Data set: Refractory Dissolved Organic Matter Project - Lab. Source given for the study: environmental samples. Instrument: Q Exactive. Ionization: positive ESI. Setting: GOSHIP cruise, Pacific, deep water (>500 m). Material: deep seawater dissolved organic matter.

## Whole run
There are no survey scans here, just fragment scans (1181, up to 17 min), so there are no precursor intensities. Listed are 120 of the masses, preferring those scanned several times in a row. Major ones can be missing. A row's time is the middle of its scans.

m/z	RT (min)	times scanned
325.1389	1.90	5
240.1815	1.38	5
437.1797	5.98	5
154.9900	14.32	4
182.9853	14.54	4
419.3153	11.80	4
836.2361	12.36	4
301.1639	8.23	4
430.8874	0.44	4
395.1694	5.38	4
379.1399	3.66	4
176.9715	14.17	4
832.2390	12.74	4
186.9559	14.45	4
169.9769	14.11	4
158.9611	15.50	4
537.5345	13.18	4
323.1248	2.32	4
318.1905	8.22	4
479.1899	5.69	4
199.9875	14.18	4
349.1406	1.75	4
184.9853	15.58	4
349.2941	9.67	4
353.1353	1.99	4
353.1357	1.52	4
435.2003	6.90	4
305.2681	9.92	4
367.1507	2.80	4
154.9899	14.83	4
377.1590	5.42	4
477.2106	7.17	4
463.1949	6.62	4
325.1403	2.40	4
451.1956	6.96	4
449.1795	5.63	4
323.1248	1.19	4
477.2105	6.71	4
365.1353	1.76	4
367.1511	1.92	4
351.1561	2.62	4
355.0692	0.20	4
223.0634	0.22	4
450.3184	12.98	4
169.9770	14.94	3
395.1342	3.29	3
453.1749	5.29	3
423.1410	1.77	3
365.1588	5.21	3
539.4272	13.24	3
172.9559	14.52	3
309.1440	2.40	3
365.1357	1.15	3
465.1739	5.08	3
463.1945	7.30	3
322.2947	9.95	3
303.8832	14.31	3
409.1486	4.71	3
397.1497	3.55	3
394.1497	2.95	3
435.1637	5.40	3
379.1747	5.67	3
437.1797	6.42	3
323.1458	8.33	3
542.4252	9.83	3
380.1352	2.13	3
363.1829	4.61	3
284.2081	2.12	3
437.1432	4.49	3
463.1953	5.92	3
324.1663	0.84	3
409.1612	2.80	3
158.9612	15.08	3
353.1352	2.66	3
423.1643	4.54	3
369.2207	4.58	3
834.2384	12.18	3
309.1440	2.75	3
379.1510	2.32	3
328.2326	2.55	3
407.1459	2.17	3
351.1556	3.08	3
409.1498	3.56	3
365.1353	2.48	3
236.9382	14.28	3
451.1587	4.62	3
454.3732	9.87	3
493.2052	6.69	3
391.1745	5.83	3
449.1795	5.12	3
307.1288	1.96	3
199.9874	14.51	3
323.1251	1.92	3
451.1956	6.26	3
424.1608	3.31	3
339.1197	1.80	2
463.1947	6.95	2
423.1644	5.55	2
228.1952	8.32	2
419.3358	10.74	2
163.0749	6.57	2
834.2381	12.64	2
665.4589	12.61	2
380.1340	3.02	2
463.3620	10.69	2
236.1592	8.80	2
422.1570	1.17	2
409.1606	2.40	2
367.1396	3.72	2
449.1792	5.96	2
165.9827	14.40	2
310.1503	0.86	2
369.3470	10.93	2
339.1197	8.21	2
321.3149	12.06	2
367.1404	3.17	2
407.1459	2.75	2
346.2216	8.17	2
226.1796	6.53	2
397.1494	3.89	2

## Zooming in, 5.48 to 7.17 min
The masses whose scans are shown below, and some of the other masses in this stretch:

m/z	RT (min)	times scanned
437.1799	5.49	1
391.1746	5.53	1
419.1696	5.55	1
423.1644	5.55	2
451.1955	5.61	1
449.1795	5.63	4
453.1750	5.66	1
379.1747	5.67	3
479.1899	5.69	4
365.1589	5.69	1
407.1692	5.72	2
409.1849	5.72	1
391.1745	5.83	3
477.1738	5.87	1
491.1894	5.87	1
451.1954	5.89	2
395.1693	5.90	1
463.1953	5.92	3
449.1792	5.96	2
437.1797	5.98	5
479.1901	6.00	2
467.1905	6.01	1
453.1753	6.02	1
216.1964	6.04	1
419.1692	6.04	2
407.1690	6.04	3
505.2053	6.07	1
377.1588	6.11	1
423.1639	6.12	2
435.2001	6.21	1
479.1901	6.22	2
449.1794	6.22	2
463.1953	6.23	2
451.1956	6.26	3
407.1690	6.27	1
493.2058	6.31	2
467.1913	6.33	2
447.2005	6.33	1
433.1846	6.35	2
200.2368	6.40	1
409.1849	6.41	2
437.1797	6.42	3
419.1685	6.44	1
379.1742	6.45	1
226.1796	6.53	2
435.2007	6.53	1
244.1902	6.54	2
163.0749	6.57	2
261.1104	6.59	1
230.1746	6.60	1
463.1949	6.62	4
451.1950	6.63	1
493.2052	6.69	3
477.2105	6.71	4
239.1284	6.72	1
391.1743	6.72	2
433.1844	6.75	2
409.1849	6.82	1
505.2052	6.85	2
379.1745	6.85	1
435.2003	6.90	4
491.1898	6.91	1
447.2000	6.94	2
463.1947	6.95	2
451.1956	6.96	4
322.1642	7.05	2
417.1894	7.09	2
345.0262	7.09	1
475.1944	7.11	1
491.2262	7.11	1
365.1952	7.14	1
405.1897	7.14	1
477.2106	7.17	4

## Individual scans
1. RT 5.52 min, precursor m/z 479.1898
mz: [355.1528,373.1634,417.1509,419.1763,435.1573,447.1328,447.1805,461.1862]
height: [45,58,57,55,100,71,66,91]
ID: Composition C24H31O10+; not identified further. This scan alone may not settle the call.

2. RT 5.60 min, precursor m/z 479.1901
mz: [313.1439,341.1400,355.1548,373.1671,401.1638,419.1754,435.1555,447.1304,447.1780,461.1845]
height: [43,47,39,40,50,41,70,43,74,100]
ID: Composition C24H31O10+; not identified further. This scan alone may not settle the call.

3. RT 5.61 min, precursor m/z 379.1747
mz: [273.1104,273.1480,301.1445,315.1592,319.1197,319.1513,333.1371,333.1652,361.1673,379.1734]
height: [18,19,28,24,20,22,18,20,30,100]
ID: Composition C20H27O7+; not identified further. This scan alone may not settle the call.

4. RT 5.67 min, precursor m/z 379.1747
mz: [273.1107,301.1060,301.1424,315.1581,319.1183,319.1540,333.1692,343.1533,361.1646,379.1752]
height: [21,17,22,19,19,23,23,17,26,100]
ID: C20H27O7+; most likely C20H26O7 as [M+H]+. No structure assigned.
Peaks:
273.1107 C16H17O4+ loss of C4H10O3
301.1060 C17H17O5+
301.1424 C18H21O4+ loss of C2H6O3
315.1581 C19H23O4+ loss of CH2O2 + H2O
319.1540 C18H23O5+ loss of C2H4O2
333.1692 C19H25O5+ loss of CH2O2
343.1533 C20H23O5+ loss of 2 H2O
379.1752 C20H27O7+ (precursor)

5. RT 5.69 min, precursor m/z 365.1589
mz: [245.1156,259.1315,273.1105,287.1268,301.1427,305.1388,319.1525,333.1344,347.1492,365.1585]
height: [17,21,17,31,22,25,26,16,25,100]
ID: C19H25O7+; most likely C19H24O7 as [M+H]+. No structure assigned.
Peaks:
245.1156 C15H17O3+ loss of C4H8O4
259.1315 C16H19O3+ loss of C3H6O4
273.1105 C16H17O4+ loss of C3H8O3
287.1268 C17H19O4+ loss of C2H6O3
301.1427 C18H21O4+ loss of CH2O2 + H2O
319.1525 C18H23O5+ loss of CH2O2
365.1585 C19H25O7+ (precursor)

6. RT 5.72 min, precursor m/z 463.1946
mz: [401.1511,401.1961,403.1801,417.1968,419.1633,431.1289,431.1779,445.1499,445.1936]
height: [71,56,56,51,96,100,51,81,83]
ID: Composition C24H31O9+; not identified further. This scan alone may not settle the call.

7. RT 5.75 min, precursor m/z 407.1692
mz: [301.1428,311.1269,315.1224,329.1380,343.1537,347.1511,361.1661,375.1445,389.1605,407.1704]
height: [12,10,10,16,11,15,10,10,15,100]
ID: C21H27O8+; most likely C21H26O8 as [M+H]+. No structure assigned.
Peaks:
301.1428 C18H21O4+ loss of C3H6O4
311.1269 C19H19O4+
315.1224 C18H19O5+ loss of C3H8O3
329.1380 C19H21O5+ loss of C2H6O3
343.1537 C20H23O5+ loss of CH2O2 + H2O
407.1704 C21H27O8+ (precursor)

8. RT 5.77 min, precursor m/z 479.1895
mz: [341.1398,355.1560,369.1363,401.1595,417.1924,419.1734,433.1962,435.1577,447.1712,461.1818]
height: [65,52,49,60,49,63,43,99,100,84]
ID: Composition C24H31O10+; not identified further. This scan alone may not settle the call.

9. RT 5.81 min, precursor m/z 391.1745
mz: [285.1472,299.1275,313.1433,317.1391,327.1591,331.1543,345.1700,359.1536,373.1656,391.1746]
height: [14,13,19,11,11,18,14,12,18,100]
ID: C21H27O7+; most likely C21H26O7 as [M+H]+. No structure assigned.
Peaks:
285.1472 C18H21O3+ loss of C3H6O4
299.1275 C18H19O4+ loss of C3H8O3
313.1433 C19H21O4+ loss of C2H6O3
391.1746 C21H27O7+ (precursor)

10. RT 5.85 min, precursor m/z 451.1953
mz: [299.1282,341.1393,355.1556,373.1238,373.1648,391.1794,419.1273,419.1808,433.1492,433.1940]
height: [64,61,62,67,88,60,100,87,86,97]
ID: Ion formula probably C23H31O9+. This scan alone may not settle the call.

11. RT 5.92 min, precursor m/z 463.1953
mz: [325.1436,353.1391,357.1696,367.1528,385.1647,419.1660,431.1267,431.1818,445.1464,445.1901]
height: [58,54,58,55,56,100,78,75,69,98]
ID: C24H31O9+; most likely C24H30O9 as [M+H]+. No structure assigned.

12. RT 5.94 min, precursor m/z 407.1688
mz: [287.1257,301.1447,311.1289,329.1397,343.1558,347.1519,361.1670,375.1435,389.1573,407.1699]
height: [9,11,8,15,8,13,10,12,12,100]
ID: C21H27O8+; most likely C21H26O8 as [M+H]+. No structure assigned.

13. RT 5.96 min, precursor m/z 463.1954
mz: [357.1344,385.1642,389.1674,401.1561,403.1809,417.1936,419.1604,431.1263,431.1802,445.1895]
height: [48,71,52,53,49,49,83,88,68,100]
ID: Composition C24H31O9+; not identified further. This scan alone may not settle the call.

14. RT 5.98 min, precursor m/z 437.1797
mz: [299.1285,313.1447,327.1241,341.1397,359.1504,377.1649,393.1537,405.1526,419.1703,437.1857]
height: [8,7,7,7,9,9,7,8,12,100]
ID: Precursor loses CH4O to 405.1526.

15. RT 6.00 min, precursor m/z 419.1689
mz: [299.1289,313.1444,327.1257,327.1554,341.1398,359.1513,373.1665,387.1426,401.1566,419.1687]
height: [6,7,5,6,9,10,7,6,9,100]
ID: Ion formula probably C22H27O8+.

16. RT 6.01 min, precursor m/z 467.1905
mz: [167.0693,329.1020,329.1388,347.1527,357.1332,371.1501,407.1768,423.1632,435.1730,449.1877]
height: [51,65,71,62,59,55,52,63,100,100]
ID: Composition C23H31O10+; not identified further. This scan alone may not settle the call.

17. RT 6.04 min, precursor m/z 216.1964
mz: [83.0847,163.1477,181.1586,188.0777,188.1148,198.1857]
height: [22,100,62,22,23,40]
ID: Composition C12H26NO2+; not identified further.
Peaks:
83.0847 C6H11+ loss of C6H15NO2
163.1477 C12H19+ loss of 2 H2O + NH3
181.1586 C12H21O+ loss of H2O + NH3

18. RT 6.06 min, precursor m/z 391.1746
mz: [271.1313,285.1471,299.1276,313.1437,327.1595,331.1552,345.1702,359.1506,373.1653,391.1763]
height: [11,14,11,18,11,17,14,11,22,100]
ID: Ranked ion formulas (unconfirmed): C22H23N4O3+, score 0.17.

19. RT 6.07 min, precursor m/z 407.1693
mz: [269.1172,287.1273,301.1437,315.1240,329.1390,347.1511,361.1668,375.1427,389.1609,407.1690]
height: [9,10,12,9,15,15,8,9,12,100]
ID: Composition C21H27O8+; not identified further. This scan alone may not settle the call.

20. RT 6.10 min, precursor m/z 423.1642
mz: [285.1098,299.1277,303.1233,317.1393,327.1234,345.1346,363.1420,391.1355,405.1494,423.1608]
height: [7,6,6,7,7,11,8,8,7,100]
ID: Ion formula probably C21H27O9+. This scan alone may not settle the call.

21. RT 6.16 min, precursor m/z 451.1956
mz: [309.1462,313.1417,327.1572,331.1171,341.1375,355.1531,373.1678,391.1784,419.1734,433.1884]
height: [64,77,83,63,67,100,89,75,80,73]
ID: Ion formula probably C23H31O9+. This scan alone may not settle the call.
Peaks:
309.1462 C20H21O3+
313.1417 C19H21O4+ loss of C4H10O5
327.1572 C20H23O4+ loss of C3H8O5
331.1171 C18H19O6+ loss of C5H12O3
341.1375 C20H21O5+
355.1531 C21H23O5+

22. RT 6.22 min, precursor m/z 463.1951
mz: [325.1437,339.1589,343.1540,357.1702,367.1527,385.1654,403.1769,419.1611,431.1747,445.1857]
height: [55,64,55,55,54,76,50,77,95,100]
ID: Composition C24H31O9+; not identified further. This scan alone may not settle the call.
Peaks:
339.1589 C21H23O4+ loss of C3H8O5
343.1540 C20H23O5+ loss of C4H8O4
367.1527 C22H23O5+
Candidates for C24H30O9 [M+H]+, with the chance of each:
0.16 COC(=O)C1CC(OC(C)=O)C(=O)C2C1(C)CCC1C(=O)OC(C(O)c3ccco3)CC12C
0.12 COC(=O)C1CC(OC(C)=O)C(=O)C2C1(C)CCC1C(=O)OC(c3ccoc3CO)CC12C
0.03 Retrocalamin, COC(=O)CC(O)C1(C)CC(=O)C(O)C2(C)C1CCC1(C)C(c3ccoc3)OC(=O)C3OC312
0.69 none of these

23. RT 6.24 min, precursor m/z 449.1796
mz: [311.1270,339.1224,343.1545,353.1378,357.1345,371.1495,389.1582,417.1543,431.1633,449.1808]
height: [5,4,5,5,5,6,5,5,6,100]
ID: Composition C23H29O9+; not identified further. This scan alone may not settle the call.
Peaks:
311.1270 C19H19O4+ loss of C4H10O5
339.1224 C20H19O5+
353.1378 C21H21O5+
389.1582 C21H25O7+ loss of C2H4O2
417.1543 C22H25O8+ loss of CH4O
449.1808 C23H29O9+ (precursor)

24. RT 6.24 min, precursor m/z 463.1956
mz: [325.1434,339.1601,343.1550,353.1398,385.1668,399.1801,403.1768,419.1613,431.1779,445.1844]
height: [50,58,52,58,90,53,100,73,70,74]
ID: Composition C24H31O9+; not identified further. This scan alone may not settle the call.

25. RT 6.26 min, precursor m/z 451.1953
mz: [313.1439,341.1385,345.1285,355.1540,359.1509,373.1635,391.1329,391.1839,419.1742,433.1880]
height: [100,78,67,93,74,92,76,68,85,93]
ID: C23H31O9+; most likely C23H30O9 as [M+H]+. No structure assigned.

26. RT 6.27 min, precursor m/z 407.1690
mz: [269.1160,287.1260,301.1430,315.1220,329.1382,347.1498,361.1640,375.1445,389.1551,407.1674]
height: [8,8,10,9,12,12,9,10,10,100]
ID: C21H27O8+; most likely C21H26O8 as [M+H]+. No structure assigned.
Peaks:
269.1160 C17H17O3+ loss of C4H10O5
287.1260 C17H19O4+ loss of C4H8O4
301.1430 C18H21O4+ loss of C3H6O4
315.1220 C18H19O5+ loss of C3H8O3
329.1382 C19H21O5+ loss of C2H6O3
361.1640 C20H25O6+ loss of CH2O2
407.1674 C21H27O8+ (precursor)

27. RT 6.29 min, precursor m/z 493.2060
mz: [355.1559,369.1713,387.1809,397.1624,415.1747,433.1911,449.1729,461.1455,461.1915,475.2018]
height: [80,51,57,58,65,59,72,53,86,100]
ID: Ion formula probably C25H33O10+. This scan alone may not settle the call.

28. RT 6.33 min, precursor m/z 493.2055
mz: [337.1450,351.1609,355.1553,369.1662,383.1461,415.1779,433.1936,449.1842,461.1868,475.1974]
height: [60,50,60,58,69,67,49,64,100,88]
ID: Composition C25H33O10+; not identified further. This scan alone may not settle the call.

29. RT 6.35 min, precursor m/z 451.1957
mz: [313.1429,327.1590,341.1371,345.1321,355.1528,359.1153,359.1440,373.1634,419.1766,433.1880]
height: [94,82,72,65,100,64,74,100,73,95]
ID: C23H31O9+; most likely C23H30O9 as [M+H]+. No structure assigned. This scan alone may not settle the call.
Peaks:
313.1429 C19H21O4+ loss of C4H10O5
327.1590 C20H23O4+ loss of C3H8O5
341.1371 C20H21O5+
345.1321 C19H21O6+ loss of C4H10O3
355.1528 C21H23O5+
373.1634 C21H25O6+ loss of C2H6O3

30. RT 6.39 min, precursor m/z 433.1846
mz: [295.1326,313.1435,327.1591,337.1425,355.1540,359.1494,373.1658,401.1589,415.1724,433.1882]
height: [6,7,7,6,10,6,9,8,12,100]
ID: Precursor loses H2O to 415.1724.

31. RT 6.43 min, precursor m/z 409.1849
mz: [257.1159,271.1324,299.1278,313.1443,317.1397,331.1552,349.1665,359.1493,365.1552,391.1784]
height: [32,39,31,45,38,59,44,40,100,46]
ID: Ion formula probably C21H29O8+. This scan alone may not settle the call.

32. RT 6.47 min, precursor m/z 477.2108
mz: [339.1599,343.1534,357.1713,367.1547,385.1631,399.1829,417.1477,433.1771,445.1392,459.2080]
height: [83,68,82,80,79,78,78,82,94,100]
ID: Composition C25H33O9+; not identified further. This scan alone may not settle the call.

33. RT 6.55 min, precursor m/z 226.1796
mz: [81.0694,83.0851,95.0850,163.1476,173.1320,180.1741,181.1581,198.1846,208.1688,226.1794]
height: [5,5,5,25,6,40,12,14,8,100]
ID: Composition C13H24NO2+; not identified further.
Peaks:
81.0694 C6H9+ loss of C7H15NO2
83.0851 C6H11+ loss of C7H13NO2
95.0850 C7H11+ loss of C6H13NO2
163.1476 C12H19+ loss of CH5NO2
173.1320 C13H17+ loss of 2 H2O + NH3
180.1741 C12H22N+ loss of CH2O2
181.1581 C12H21O+ loss of CH3NO
198.1846 C12H24NO+ loss of CO
208.1688 C13H22NO+ loss of H2O
226.1794 C13H24NO2+ (precursor)

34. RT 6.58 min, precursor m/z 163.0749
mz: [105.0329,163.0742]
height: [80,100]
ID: C10H11O2+; most likely C10H10O2 as [M+H]+. No structure assigned.
Peaks:
105.0329 C7H5O+ loss of C3H6O
163.0742 C10H11O2+ (precursor)
Candidates for C10H10O2 [M+H]+, with the chance of each:
0.28 6-(furan-2-yl)hex-5-yn-2-one, CC(=O)CCC#Cc1ccco1
0.17 Allyl benzoate, C=CCOC(=O)c1ccccc1
0.13 1-(7-methoxycyclohepta-1,3,4,6-tetraen-1-yl)ethanone, COC1=CC=C=CC=C1C(C)=O
0.42 none of these

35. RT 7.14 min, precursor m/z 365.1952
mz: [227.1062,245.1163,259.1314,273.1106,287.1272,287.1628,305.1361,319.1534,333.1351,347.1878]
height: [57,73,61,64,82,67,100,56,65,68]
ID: C20H29O6+; most likely C20H28O6 as [M+H]+. No structure assigned.
Peaks:
245.1163 C15H17O3+ loss of C5H12O3
259.1314 C16H19O3+ loss of C4H10O3
287.1272 C17H19O4+
287.1628 C18H23O3+ loss of C2H6O3
305.1361 C17H21O5+ loss of C3H8O
319.1534 C18H23O5+ loss of C2H6O

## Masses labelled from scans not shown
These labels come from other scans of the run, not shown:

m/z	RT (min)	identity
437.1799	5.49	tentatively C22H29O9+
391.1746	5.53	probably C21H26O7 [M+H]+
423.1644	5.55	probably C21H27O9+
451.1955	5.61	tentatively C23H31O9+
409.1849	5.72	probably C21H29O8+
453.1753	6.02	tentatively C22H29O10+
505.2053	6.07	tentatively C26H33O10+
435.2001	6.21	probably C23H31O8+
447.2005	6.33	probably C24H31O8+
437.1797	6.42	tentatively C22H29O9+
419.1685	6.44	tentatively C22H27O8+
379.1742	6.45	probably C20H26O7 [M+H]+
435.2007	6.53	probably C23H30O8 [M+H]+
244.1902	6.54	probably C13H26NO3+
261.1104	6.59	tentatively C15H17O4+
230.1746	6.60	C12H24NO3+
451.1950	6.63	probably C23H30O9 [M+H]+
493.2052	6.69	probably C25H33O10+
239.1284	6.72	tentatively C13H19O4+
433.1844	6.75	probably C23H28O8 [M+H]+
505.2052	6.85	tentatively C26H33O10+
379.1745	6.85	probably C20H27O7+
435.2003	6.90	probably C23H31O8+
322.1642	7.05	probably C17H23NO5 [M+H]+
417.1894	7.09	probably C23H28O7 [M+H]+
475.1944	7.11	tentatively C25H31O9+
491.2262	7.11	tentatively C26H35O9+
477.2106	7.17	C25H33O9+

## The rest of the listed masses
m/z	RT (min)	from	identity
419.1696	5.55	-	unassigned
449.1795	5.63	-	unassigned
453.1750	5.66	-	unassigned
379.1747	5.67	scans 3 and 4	probably C20H26O7 [M+H]+
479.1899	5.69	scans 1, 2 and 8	probably C24H31O10+
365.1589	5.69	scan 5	probably C19H24O7 [M+H]+
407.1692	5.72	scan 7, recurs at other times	probably C21H26O8 [M+H]+ (perhaps background, or a peak's tail)
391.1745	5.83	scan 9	probably C21H26O7 [M+H]+
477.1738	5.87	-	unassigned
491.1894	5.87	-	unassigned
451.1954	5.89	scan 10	tentatively C23H31O9+
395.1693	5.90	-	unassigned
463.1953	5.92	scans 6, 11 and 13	probably C24H30O9 [M+H]+
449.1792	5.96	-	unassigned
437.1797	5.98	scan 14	unassigned
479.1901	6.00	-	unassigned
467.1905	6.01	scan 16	probably C23H31O10+
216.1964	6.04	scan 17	C12H26NO2+
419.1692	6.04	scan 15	tentatively C22H27O8+
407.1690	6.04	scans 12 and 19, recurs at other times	probably C21H26O8 [M+H]+ (perhaps background, or a peak's tail)
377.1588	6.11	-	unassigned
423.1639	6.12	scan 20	tentatively C21H27O9+
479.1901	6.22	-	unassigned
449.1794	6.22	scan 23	probably C23H29O9+
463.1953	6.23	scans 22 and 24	probably C24H31O9+
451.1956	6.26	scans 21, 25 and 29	probably C23H30O9 [M+H]+
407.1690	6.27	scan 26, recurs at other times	probably C21H26O8 [M+H]+ (perhaps background, or a peak's tail)
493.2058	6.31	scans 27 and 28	tentatively C25H33O10+
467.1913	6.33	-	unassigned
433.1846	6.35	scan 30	unassigned
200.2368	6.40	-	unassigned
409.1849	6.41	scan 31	tentatively C21H29O8+
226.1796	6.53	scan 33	C13H24NO2+
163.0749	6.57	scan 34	probably C10H10O2 [M+H]+
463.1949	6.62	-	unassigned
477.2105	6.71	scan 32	probably C25H33O9+
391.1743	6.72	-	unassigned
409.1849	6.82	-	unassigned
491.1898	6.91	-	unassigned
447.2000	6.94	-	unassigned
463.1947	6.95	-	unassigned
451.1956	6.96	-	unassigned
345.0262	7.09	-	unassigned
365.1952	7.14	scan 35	probably C20H28O6 [M+H]+
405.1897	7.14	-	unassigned